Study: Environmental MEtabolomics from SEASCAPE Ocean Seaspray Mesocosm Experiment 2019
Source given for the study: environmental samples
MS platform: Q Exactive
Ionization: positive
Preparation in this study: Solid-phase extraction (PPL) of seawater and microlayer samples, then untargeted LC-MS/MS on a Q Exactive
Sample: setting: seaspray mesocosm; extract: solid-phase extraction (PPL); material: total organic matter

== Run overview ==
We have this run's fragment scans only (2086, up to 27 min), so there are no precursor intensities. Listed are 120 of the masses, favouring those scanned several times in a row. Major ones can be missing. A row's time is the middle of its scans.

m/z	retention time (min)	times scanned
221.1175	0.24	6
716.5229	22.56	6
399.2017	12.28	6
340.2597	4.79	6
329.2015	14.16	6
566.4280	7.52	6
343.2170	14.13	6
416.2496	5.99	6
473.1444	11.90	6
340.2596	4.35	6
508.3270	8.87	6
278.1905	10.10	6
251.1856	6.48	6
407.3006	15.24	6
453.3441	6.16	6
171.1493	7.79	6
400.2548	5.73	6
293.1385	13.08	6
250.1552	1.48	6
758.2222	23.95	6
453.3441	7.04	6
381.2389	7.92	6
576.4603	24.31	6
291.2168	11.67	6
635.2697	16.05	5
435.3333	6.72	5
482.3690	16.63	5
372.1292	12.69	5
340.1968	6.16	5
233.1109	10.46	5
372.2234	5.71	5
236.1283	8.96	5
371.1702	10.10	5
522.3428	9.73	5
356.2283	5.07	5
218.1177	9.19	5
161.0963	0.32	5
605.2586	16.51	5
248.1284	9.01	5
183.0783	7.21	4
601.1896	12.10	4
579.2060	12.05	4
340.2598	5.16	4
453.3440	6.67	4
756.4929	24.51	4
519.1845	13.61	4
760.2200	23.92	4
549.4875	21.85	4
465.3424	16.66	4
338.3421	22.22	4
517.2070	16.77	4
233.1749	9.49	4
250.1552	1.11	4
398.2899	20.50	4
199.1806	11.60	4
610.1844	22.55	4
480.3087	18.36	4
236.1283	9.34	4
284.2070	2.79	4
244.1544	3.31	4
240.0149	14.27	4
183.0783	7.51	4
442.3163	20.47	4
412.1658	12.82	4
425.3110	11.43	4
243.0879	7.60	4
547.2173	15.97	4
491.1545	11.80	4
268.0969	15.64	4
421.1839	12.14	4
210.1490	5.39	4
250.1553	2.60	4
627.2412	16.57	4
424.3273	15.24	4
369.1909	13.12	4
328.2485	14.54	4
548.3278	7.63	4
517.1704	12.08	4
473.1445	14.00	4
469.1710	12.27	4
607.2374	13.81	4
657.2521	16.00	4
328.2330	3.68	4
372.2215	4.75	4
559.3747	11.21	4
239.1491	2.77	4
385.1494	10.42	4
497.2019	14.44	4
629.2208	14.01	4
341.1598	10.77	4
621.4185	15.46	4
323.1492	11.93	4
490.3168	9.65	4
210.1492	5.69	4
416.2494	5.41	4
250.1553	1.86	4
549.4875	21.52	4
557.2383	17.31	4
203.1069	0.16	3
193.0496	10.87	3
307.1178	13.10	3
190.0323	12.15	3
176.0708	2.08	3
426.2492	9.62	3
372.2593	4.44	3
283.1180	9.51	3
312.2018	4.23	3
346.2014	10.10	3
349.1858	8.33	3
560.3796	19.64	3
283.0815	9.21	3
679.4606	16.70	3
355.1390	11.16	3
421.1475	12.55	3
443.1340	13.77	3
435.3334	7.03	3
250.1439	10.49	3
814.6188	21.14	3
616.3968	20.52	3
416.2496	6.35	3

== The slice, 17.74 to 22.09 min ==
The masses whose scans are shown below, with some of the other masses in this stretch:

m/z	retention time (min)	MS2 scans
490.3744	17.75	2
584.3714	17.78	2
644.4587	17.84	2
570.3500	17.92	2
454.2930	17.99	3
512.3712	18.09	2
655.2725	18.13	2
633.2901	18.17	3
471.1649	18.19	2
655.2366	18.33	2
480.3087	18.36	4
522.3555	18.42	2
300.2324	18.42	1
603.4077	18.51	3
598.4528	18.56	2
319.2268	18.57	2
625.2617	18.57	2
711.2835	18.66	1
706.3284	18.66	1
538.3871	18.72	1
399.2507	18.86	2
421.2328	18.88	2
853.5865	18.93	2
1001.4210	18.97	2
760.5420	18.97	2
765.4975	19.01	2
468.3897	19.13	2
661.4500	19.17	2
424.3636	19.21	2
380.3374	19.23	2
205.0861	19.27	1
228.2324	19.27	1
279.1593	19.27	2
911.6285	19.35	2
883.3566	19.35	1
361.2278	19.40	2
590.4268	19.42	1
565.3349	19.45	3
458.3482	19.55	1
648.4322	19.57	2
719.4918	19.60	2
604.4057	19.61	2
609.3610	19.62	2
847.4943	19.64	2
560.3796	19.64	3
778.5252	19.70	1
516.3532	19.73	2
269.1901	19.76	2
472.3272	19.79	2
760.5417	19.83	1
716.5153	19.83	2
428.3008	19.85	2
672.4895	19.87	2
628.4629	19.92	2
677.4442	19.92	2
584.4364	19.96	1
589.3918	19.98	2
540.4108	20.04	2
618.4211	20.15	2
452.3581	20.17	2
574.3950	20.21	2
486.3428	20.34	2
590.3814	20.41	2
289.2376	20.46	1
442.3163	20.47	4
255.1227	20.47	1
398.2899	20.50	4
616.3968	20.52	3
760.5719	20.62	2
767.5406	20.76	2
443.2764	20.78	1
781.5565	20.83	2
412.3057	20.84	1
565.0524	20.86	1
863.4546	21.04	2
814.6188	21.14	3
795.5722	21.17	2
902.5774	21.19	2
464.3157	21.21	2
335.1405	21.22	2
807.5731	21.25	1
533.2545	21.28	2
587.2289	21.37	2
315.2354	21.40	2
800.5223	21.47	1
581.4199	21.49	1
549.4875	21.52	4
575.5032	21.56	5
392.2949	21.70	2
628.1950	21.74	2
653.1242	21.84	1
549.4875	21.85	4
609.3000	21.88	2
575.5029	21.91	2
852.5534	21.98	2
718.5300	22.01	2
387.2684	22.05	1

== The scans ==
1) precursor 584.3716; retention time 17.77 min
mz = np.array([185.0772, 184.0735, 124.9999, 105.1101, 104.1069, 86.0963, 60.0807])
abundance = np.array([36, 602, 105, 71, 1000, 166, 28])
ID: LPC 23:5, C31H54NO7P, [M+H]+; lysophosphatidylcholine by its class-specific fragments.
Assigned peaks:
- 184.0735: C5H15NO4P+
- 124.9999: C2H6O4P+
- 104.1069: C5H14NO+
- 86.0963: C5H12N+

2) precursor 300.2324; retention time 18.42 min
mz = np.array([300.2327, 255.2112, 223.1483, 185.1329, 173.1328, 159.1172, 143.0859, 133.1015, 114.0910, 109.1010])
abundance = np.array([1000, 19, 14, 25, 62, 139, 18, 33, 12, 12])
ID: Putatively Dehydroabietamide (C20H29NO, [M+H]+): CC(C)c1ccc2c(c1)CCC1C(C)(C(=N)O)CCCC21C.
Assigned peaks:
- 300.2327: C20H30NO+ (precursor)
- 255.2112: C19H27+ loss of CH3NO
- 223.1483: C17H19+
- 185.1329: C14H17+
- 173.1328: C13H17+
- 159.1172: C12H15+
- 143.0859: C11H11+
- 133.1015: C10H13+
- 114.0910: C6H12NO+
- 109.1010: C8H13+

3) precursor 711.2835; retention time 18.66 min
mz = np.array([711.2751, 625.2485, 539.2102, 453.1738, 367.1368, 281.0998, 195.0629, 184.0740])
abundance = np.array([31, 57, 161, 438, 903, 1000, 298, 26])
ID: The ion is C32H48NaO16+.
Assigned peaks:
- 711.2751: C32H48NaO16+ (precursor)
- 539.2102: C24H36NaO12+
- 453.1738: C20H30NaO10+
- 367.1368: C16H24NaO8+
- 281.0998: C12H18NaO6+
- 195.0629: C8H12NaO4+

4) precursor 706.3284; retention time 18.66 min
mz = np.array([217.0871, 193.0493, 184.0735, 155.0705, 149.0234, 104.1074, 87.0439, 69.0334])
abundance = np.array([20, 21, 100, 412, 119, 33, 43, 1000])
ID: Ion C32H52NO16+, likely [M+NH4]+ of C32H48O16; structure open. This ion alone may not settle the call.
Assigned peaks:
- 155.0705: C8H11O3+
- 149.0234: C8H5O3+
- 87.0439: C4H7O2+
- 69.0334: C4H5O+

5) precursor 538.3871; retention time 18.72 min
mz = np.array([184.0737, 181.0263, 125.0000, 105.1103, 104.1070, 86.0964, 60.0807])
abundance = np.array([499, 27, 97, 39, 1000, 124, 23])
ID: Level 3: LPC 19:0 | C27H56NO7P | [M+H]+.
Assigned peaks:
- 184.0737: C5H15NO4P+
- 125.0000: C2H6O4P+
- 104.1070: C5H14NO+
- 86.0964: C5H12N+

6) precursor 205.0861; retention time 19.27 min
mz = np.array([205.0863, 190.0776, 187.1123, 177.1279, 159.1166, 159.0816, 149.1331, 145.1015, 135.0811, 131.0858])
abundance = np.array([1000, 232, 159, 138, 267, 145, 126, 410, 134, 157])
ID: The ion is C12H13O3+.

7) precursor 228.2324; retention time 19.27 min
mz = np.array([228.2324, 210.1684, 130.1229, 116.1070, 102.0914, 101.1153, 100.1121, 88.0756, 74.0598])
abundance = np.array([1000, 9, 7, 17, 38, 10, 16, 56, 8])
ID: Likely Tetradecanamide, CCCCCCCCCCCCCC(N)=O or a close isomer (C14H29NO, [M+H]+). Likely class: Fatty Acyls.
Assigned peaks:
- 228.2324: C14H30NO+ (precursor)
- 130.1229: C7H16NO+ loss of C7H14
- 116.1070: C6H14NO+
- 102.0914: C5H12NO+
- 100.1121: C6H14N+
- 88.0756: C4H10NO+
- 74.0598: C3H8NO+

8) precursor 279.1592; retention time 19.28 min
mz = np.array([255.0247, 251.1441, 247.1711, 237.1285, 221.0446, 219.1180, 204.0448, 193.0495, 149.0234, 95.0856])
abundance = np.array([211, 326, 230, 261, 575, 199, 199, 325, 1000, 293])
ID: The ion is C16H23O4+.

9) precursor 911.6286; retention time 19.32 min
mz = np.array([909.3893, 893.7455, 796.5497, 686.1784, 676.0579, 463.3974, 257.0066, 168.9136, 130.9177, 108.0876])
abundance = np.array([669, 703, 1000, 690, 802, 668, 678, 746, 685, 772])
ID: Tentative composition C45H92NaO16+. This ion alone may not settle the call.

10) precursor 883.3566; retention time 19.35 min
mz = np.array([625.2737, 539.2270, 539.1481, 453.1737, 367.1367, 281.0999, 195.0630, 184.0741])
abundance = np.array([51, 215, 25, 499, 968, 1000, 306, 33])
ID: Ion C40H60NaO20+, likely [M+Na]+ of C40H60O20; structure open.
Possible structures for C40H60O20 [M+Na]+ (probability):
- 0.11 CC1CC(=O)OC(C)CC(=O)OC(C)CC(=O)OC(C)CC(=O)OC(C)CC(=O)OC(C)CC(=O)OC(C)CC(=O)OC(C)CC(=O)OC(C)CC(=O)OC(C)CC(=O)O1 (in silico)
- 0.89 other
Assigned peaks:
- 453.1737: C20H30NaO10+
- 367.1367: C16H24NaO8+
- 281.0999: C12H18NaO6+
- 195.0630: C8H12NaO4+

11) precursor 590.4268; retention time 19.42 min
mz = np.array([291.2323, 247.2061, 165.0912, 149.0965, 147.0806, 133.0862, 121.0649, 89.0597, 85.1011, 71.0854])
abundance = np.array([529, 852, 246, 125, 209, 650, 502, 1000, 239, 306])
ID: Tentatively CCCCCCCCCc1ccc(OCCOCCOCCOCCOCCOCCOCCOCCO)cc1 or a related isomer (C31H56O9, [M+NH4]+).
Possible structures for C31H56O9 [M+NH4]+ (probability):
- 0.30 CCCCCCCCCc1ccc(OCCOCCOCCOCCOCCOCCOCCOCCO)cc1
- 0.20 CCCCCCC(C)(C)c1ccc(OCCOCCOCCOCCOCCOCCOCCOCCO)cc1
- 0.50 other
Assigned peaks:
- 291.2323: C19H31O2+
- 247.2061: C17H27O+
- 165.0912: C10H13O2+
- 149.0965: C10H13O+
- 147.0806: C10H11O+
- 121.0649: C8H9O+
- 85.1011: C6H13+
- 71.0854: C5H11+

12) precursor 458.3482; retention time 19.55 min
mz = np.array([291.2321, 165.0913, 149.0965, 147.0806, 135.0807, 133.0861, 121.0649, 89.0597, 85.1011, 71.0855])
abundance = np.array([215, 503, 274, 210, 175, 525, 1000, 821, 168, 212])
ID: Tentatively CCCCCCCCCc1ccc(OCCOCCOCCOCCOCCO)cc1 or a related isomer (C25H44O6, [M+NH4]+).
Possible structures for C25H44O6 [M+NH4]+ (probability):
- 0.17 CCCCCCCCCc1ccc(OCCOCCOCCOCCOCCO)cc1
- 0.13 CCCCCCC(C)(C)c1ccc(OCCOCCOCCOCCOCCO)cc1
- 0.70 other
Assigned peaks:
- 165.0913: C10H13O2+
- 149.0965: C10H13O+
- 147.0806: C10H11O+
- 135.0807: C9H11O+
- 121.0649: C8H9O+
- 85.1011: C6H13+
- 71.0855: C5H11+

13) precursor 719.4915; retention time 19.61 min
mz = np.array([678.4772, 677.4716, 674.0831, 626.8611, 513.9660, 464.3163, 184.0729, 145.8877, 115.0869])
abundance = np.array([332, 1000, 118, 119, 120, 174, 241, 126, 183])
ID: Tentative composition C36H72NaO12+. This ion alone may not settle the call.

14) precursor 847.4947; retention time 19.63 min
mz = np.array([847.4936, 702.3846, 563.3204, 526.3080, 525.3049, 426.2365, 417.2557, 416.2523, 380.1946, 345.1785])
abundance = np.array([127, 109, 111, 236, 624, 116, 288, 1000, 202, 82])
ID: Ion C44H68N6NaO9+, likely [M+Na]+ of C44H68N6O9; structure open.
Assigned peaks:
- 847.4936: C44H68N6NaO9+ (precursor)
- 702.3846: C37H53N5NaO7+
- 426.2365: C22H33N3NaO4+
- 416.2523: C21H35N3NaO4+
- 380.1946: C20H27N3NaO3+
- 345.1785: C17H26N2NaO4+

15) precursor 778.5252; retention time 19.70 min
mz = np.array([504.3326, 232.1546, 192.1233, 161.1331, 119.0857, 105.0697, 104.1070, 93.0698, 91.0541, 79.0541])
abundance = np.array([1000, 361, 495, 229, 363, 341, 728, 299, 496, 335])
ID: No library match. Formula: undetermined. Fragments with one fitting formula: 119.0857 C9H11+, 105.0697 C8H9+, 104.1070 C5H14NO+, 93.0698 C7H9+, 91.0541 C7H7+, 79.0541 C6H7+.

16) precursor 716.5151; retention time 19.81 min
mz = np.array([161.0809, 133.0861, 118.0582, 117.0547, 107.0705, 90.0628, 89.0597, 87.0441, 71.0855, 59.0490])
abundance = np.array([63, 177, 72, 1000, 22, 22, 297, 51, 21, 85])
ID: Tentatively CCCCCCCCCCCCOCCOCCOCCOCCOCCOCCOCCOCCOCCOCCOCC(=O)OC or a related isomer (C35H70O13, [M+NH4]+).
Assigned peaks:
- 161.0809: C7H13O4+
- 133.0861: C6H13O3+
- 117.0547: C5H9O3+
- 89.0597: C4H9O2+
- 87.0441: C4H7O2+
- 59.0490: C3H7O+

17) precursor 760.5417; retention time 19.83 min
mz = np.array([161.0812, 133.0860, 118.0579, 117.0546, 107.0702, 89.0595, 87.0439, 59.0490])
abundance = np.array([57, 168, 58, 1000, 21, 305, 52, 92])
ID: Tentatively CCCCCCCCCCCCOCCOCCOCCOCCOCCOCCOCCOCCOCCOCCOCCOCC(=O)OC or a related isomer (C37H74O14, [M+NH4]+).
Possible structures for C37H74O14 [M+NH4]+ (probability):
- 0.31 CCCCCCCCCCCCOCCOCCOCCOCCOCCOCCOCCOCCOCCOCCOCCOCC(=O)OC
- 0.69 other
Assigned peaks:
- 161.0812: C7H13O4+
- 133.0860: C6H13O3+
- 117.0546: C5H9O3+
- 89.0595: C4H9O2+
- 87.0439: C4H7O2+
- 59.0490: C3H7O+

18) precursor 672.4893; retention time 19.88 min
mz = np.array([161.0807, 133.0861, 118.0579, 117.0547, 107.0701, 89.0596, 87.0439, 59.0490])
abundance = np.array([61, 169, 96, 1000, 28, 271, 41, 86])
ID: Tentatively CCCCCCCCCCCCOCCOCCOCCOCCOCCOCCOCCOCCOCCOCC(=O)OC or a related isomer (C33H66O12, [M+NH4]+).
Assigned peaks:
- 161.0807: C7H13O4+
- 133.0861: C6H13O3+
- 117.0547: C5H9O3+
- 89.0596: C4H9O2+
- 87.0439: C4H7O2+
- 59.0490: C3H7O+

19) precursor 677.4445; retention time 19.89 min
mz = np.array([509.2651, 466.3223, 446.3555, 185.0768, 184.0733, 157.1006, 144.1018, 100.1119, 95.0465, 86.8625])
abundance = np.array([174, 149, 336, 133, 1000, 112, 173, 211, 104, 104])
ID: Comes out with scan 18, and the two masses fit one molecule, C33H66O12, as [M+NH4]+ there and [M+Na]+ here. Without that clue: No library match. Formula: undetermined. Fragments with one fitting formula: 144.1018 C7H14NO2+, 100.1119 C6H14N+.

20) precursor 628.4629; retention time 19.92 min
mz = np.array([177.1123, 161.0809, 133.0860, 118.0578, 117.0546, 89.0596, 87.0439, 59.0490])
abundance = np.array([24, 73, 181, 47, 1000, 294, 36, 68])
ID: Tentatively CCCCCCCCCCCCOCCOCCOCCOCCOCCOCCOCCOCCOCC(=O)OC or a related isomer (C31H62O11, [M+NH4]+).
Assigned peaks:
- 161.0809: C7H13O4+
- 133.0860: C6H13O3+
- 117.0546: C5H9O3+
- 89.0596: C4H9O2+
- 59.0490: C3H7O+

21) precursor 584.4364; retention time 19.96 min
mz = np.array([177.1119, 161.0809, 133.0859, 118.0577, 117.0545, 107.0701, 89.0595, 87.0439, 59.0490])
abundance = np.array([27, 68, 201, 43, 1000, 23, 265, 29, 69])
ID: Tentatively CCCCCCCCCCCCOCCOCCOCCOCCOCCOCCOCCOCC(=O)OC or a related isomer (C29H58O10, [M+NH4]+). Likely class: Carboxylic acids and derivatives.
Assigned peaks:
- 161.0809: C7H13O4+
- 133.0859: C6H13O3+
- 117.0545: C5H9O3+
- 89.0595: C4H9O2+
- 59.0490: C3H7O+

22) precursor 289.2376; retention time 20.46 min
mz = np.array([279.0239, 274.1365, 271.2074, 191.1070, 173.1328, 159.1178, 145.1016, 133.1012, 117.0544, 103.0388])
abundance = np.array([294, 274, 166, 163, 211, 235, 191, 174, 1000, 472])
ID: Tentative composition C16H33O4+.

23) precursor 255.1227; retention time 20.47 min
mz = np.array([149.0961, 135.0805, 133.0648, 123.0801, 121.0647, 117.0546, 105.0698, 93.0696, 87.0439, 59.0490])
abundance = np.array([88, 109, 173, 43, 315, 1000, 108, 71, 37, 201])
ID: The ion is C13H19O5+.
Assigned peaks:
- 149.0961: C10H13O+
- 135.0805: C9H11O+
- 133.0648: C9H9O+
- 123.0801: C8H11O+
- 121.0647: C8H9O+
- 117.0546: C5H9O3+
- 105.0698: C8H9+
- 93.0696: C7H9+
- 59.0490: C3H7O+

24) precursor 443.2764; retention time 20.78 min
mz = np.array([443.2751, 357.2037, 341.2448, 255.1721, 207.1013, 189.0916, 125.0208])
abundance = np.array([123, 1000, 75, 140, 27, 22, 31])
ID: Ion C25H40NaO5+, likely [M+Na]+ of C25H40O5; structure open.
Assigned peaks:
- 443.2751: C25H40NaO5+ (precursor)
- 357.2037: C20H30NaO4+ loss of C5H10O
- 341.2448: C21H34NaO2+
- 255.1721: C16H24NaO+

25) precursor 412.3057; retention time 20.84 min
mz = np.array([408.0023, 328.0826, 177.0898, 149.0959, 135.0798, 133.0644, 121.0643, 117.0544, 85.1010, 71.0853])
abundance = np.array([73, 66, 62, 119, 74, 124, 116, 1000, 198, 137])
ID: Ion C23H42NO5+, likely [M+NH4]+ of C23H38O5; structure open.
Assigned peaks:
- 149.0959: C10H13O+
- 135.0798: C9H11O+
- 133.0644: C9H9O+
- 121.0643: C8H9O+
- 117.0544: C5H9O3+
- 85.1010: C6H13+
- 71.0853: C5H11+

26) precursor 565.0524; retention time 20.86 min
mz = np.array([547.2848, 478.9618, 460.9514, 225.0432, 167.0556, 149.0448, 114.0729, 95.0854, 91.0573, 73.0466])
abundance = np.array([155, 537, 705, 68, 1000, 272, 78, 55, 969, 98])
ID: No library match. Formula: undetermined. Fragments with one fitting formula: 149.0448 C5H9O5+, 95.0854 C7H11+.

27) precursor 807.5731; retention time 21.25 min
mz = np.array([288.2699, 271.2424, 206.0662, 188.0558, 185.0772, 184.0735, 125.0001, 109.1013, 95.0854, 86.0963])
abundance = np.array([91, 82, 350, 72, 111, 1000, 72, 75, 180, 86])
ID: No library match. Formula: undetermined. Fragments with one fitting formula: 109.1013 C8H13+, 95.0854 C7H11+, 86.0963 C5H12N+.

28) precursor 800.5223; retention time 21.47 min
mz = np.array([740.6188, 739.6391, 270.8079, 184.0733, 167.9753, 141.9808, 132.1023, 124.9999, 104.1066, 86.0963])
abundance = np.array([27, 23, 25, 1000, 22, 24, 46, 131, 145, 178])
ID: PC 38:9, C46H74NO8P, [M+H]+; phosphatidylcholine by its class-specific fragments.
Assigned peaks:
- 184.0733: C5H15NO4P+
- 132.1023: C6H14NO2+
- 124.9999: C2H6O4P+
- 104.1066: C5H14NO+
- 86.0963: C5H12N+

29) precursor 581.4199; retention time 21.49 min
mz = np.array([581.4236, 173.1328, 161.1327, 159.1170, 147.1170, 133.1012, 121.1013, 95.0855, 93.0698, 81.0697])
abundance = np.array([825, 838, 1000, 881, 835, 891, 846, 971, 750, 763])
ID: The ion is C37H57O5+.
Assigned peaks:
- 581.4236: C37H57O5+ (precursor)
- 173.1328: C13H17+
- 161.1327: C12H17+
- 159.1170: C12H15+
- 147.1170: C11H15+
- 133.1012: C10H13+
- 121.1013: C9H13+
- 95.0855: C7H11+
- 93.0698: C7H9+
- 81.0697: C6H9+

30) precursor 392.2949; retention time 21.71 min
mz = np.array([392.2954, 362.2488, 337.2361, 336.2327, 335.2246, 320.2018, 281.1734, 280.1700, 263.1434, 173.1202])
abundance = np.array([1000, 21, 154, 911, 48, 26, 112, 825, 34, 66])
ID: Ion C27H38NO+, likely [M+H]+ of C27H37NO; structure open.
Assigned peaks:
- 392.2954: C27H38NO+ (precursor)
- 336.2327: C23H30NO+ loss of C4H8
- 280.1700: C19H22NO+

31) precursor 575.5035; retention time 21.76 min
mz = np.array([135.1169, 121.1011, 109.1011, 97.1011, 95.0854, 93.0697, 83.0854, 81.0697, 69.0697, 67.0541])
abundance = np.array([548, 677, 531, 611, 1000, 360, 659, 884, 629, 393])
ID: Ion C37H67O4+, likely [M+H-H2O]+ of C37H68O5; structure open.
Assigned peaks:
- 135.1169: C10H15+
- 121.1011: C9H13+
- 109.1011: C8H13+
- 97.1011: C7H13+
- 95.0854: C7H11+
- 93.0697: C7H9+
- 83.0854: C6H11+
- 81.0697: C6H9+
- 69.0697: C5H9+
- 67.0541: C5H7+

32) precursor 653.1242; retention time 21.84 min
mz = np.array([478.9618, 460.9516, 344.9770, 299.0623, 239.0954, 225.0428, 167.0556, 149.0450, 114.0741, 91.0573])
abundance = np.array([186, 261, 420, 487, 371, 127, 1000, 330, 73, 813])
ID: Likely siloxane background ion.

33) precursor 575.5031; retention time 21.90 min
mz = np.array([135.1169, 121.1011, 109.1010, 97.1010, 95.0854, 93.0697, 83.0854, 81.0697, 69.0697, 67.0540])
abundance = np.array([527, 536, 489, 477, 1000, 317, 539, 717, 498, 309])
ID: Ion C37H67O4+, likely [M+H-H2O]+ of C37H68O5; structure open.
Assigned peaks:
- 135.1169: C10H15+
- 121.1011: C9H13+
- 109.1010: C8H13+
- 97.1010: C7H13+
- 95.0854: C7H11+
- 93.0697: C7H9+
- 83.0854: C6H11+
- 81.0697: C6H9+
- 69.0697: C5H9+
- 67.0540: C5H7+

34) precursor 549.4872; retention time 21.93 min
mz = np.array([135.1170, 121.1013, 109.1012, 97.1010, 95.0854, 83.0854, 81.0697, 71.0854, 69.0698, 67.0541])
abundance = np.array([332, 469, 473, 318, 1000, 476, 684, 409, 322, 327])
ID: Ion C35H65O4+, likely [M+H-H2O]+ of C35H66O5; structure open.
Assigned peaks:
- 135.1170: C10H15+
- 121.1013: C9H13+
- 109.1012: C8H13+
- 97.1010: C7H13+
- 95.0854: C7H11+
- 83.0854: C6H11+
- 81.0697: C6H9+
- 71.0854: C5H11+
- 69.0698: C5H9+
- 67.0541: C5H7+

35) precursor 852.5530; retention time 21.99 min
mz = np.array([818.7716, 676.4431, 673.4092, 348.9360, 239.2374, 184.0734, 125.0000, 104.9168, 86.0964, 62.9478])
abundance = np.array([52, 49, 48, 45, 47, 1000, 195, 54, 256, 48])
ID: PC 42:11, C50H78NO8P, [M+H]+; phosphatidylcholine by its class-specific fragments. Sum composition; the individual chains are not resolved.
Assigned peaks:
- 239.2374: C16H31O+
- 184.0734: C5H15NO4P+
- 125.0000: C2H6O4P+
- 86.0964: C5H12N+

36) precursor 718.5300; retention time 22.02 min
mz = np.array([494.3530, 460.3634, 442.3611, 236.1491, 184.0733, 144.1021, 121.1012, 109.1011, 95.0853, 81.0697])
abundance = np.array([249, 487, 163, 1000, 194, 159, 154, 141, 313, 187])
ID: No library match. Formula: undetermined. Fragments with one fitting formula: 144.1021 C7H14NO2+, 121.1012 C9H13+, 109.1011 C8H13+, 95.0853 C7H11+, 81.0697 C6H9+.

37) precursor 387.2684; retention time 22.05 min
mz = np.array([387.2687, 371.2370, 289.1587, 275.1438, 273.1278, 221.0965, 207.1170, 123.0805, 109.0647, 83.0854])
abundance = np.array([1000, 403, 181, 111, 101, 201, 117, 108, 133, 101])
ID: The ion is best explained as C28H35O+.
Assigned peaks:
- 387.2687: C28H35O+ (precursor)
- 371.2370: C27H31O+ loss of CH4
- 289.1587: C21H21O+ loss of C7H14
- 275.1438: C20H19O+
- 273.1278: C20H17O+
- 221.0965: C16H13O+
- 207.1170: C16H15+
- 123.0805: C8H11O+
- 109.0647: C7H9O+
- 83.0854: C6H11+

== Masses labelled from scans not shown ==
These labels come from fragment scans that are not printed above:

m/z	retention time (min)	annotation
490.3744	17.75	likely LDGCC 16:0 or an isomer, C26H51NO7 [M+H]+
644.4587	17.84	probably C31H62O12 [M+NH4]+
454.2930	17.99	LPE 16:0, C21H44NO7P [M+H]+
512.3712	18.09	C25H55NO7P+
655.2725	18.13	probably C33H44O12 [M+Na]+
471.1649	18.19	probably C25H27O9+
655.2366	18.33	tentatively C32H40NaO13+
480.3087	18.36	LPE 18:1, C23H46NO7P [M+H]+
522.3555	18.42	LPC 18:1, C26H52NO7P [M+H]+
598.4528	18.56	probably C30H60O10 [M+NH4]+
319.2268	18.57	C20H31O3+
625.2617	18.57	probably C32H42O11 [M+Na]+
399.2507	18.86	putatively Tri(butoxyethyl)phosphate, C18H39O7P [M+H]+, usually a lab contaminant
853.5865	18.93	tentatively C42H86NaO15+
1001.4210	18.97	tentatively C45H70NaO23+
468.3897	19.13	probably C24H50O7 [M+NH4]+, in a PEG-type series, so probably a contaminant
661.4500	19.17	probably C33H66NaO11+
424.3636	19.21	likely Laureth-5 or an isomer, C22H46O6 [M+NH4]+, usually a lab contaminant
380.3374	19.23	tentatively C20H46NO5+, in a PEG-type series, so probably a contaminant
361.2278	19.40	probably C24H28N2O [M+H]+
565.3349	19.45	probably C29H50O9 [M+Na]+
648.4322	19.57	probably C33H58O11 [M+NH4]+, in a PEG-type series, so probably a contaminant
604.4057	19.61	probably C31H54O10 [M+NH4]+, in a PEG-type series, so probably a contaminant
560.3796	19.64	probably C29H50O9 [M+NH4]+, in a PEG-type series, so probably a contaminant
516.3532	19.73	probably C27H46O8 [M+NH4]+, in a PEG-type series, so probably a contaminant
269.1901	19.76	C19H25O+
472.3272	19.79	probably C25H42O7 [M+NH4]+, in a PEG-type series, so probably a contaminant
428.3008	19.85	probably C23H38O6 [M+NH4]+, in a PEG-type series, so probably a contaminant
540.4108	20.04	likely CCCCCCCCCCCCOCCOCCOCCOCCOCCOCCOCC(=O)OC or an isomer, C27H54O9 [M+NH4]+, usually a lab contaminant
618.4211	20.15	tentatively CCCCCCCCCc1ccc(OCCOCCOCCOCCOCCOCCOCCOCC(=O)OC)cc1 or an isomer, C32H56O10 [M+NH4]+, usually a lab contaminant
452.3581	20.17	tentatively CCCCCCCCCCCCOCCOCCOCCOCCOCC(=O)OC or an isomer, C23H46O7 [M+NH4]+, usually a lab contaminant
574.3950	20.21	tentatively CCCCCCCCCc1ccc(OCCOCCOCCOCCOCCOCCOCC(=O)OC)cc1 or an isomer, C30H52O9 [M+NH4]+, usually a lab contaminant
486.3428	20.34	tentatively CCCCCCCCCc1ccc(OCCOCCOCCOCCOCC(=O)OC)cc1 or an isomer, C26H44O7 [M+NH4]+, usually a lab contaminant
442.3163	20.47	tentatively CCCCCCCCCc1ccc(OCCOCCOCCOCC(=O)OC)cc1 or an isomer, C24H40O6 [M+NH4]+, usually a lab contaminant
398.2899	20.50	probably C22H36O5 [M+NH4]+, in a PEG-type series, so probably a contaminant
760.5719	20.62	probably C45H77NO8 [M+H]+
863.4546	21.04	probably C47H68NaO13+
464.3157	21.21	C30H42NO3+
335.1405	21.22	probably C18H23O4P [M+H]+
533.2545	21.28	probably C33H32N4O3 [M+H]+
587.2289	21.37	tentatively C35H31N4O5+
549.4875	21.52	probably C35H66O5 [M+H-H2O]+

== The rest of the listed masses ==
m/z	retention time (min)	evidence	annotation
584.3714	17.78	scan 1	LPC 23:5, C31H54NO7P [M+H]+
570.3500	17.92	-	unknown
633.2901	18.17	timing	probably [M+H]+ of the molecule that gives 655.2725 (C33H44O12)
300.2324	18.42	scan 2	putatively Dehydroabietamide, C20H29NO [M+H]+
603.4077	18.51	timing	probably [M+Na]+ of the molecule that gives 598.4528 (C30H60O10)
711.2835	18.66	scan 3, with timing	probably [M+Na]+ of the molecule that gives 706.3284 (C32H48O16)
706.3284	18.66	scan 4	probably C32H48O16 [M+NH4]+
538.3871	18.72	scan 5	LPC 19:0, C27H56NO7P [M+H]+
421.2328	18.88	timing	probably [M+Na]+ of the molecule that gives 399.2507 (putatively Tri(butoxyethyl)phosphate), usually a lab contaminant
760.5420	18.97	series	likely an ethoxylated polymer, one of a series with steps of C2H4O
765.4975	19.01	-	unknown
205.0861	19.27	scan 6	probably C12H13O3+
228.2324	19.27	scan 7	likely Tetradecanamide or an isomer, C14H29NO [M+H]+, usually a lab contaminant
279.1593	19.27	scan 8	probably C16H23O4+
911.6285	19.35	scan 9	tentatively C45H92NaO16+
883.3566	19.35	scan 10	probably C40H60O20 [M+Na]+
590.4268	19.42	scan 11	tentatively CCCCCCCCCc1ccc(OCCOCCOCCOCCOCCOCCOCCOCCO)cc1 or an isomer, C31H56O9 [M+NH4]+, usually a lab contaminant
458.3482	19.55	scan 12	tentatively CCCCCCCCCc1ccc(OCCOCCOCCOCCOCCO)cc1 or an isomer, C25H44O6 [M+NH4]+, usually a lab contaminant
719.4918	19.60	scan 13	tentatively C36H72NaO12+
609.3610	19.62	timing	probably [M+Na]+ of the molecule that gives 604.4057 (C31H54O10), in a PEG-type series, so probably a contaminant
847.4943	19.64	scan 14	probably C44H68N6O9 [M+Na]+
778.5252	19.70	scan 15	unknown
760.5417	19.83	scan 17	tentatively CCCCCCCCCCCCOCCOCCOCCOCCOCCOCCOCCOCCOCCOCCOCCOCC(=O)OC or an isomer, C37H74O14 [M+NH4]+, usually a lab contaminant
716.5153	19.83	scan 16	tentatively CCCCCCCCCCCCOCCOCCOCCOCCOCCOCCOCCOCCOCCOCCOCC(=O)OC or an isomer, C35H70O13 [M+NH4]+, usually a lab contaminant
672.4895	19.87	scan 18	tentatively CCCCCCCCCCCCOCCOCCOCCOCCOCCOCCOCCOCCOCCOCC(=O)OC or an isomer, C33H66O12 [M+NH4]+, usually a lab contaminant
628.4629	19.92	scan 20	tentatively CCCCCCCCCCCCOCCOCCOCCOCCOCCOCCOCCOCCOCC(=O)OC or an isomer, C31H62O11 [M+NH4]+, usually a lab contaminant
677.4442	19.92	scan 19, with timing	probably [M+Na]+ of the molecule that gives 672.4895 (C33H66O12), usually a lab contaminant
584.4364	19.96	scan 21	tentatively CCCCCCCCCCCCOCCOCCOCCOCCOCCOCCOCCOCC(=O)OC or an isomer, C29H58O10 [M+NH4]+, usually a lab contaminant
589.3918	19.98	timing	probably [M+Na]+ of the molecule that gives 584.4364 (tentatively CCCCCCCCCCCCOCCOCCOCCOCCOCCOCCOCCOCC(=O)OC or an isomer), usually a lab contaminant
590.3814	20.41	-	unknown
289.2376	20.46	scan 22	tentatively C16H33O4+
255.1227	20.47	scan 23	C13H19O5+
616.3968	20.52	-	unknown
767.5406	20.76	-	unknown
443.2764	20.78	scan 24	probably C25H40O5 [M+Na]+
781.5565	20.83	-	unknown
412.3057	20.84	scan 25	probably C23H38O5 [M+NH4]+
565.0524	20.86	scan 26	unknown
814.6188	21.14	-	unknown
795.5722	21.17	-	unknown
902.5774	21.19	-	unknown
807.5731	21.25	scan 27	unknown
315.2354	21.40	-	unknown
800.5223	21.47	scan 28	PC 38:9, C46H74NO8P [M+H]+
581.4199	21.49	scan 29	C37H57O5+
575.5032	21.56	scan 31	probably C37H68O5 [M+H-H2O]+
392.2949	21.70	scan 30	probably C27H37NO [M+H]+
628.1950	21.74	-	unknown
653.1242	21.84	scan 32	probably a siloxane background ion
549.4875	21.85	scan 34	probably C35H66O5 [M+H-H2O]+
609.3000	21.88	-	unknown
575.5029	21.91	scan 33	probably C37H68O5 [M+H-H2O]+
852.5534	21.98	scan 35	PC 42:11, C50H78NO8P [M+H]+
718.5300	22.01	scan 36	unknown
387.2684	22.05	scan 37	C28H35O+

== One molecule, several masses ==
- At 18.13 min, 2 masses probably come from one molecule, C33H44O12: 655.2725 [M+Na]+ and 633.2901 [M+H]+.
- At 18.56 min, 2 masses probably come from one molecule, C30H60O10: 598.4528 [M+NH4]+ and 603.4077 [M+Na]+.
- At 18.66 min, 2 masses probably come from one molecule, C32H48O16: 706.3284 [M+NH4]+ and 711.2835 [M+Na]+.
- At 18.86 min, 2 masses probably come from one molecule, putatively Tri(butoxyethyl)phosphate (C18H39O7P), usually a lab contaminant: 399.2507 [M+H]+ and 421.2328 [M+Na]+.
- At 19.61 min, 2 masses probably come from one molecule, C31H54O10, in a PEG-type series, so probably a contaminant: 604.4057 [M+NH4]+ and 609.3610 [M+Na]+.
- At 19.87 min, 2 masses probably come from one molecule, tentatively CCCCCCCCCCCCOCCOCCOCCOCCOCCOCCOCCOCCOCCOCC(=O)OC or an isomer (C33H66O12), usually a lab contaminant: 672.4895 [M+NH4]+ and 677.4442 [M+Na]+.
- At 19.96 min, 2 masses probably come from one molecule, tentatively CCCCCCCCCCCCOCCOCCOCCOCCOCCOCCOCCOCC(=O)OC or an isomer (C29H58O10), usually a lab contaminant: 584.4364 [M+NH4]+ and 589.3918 [M+Na]+.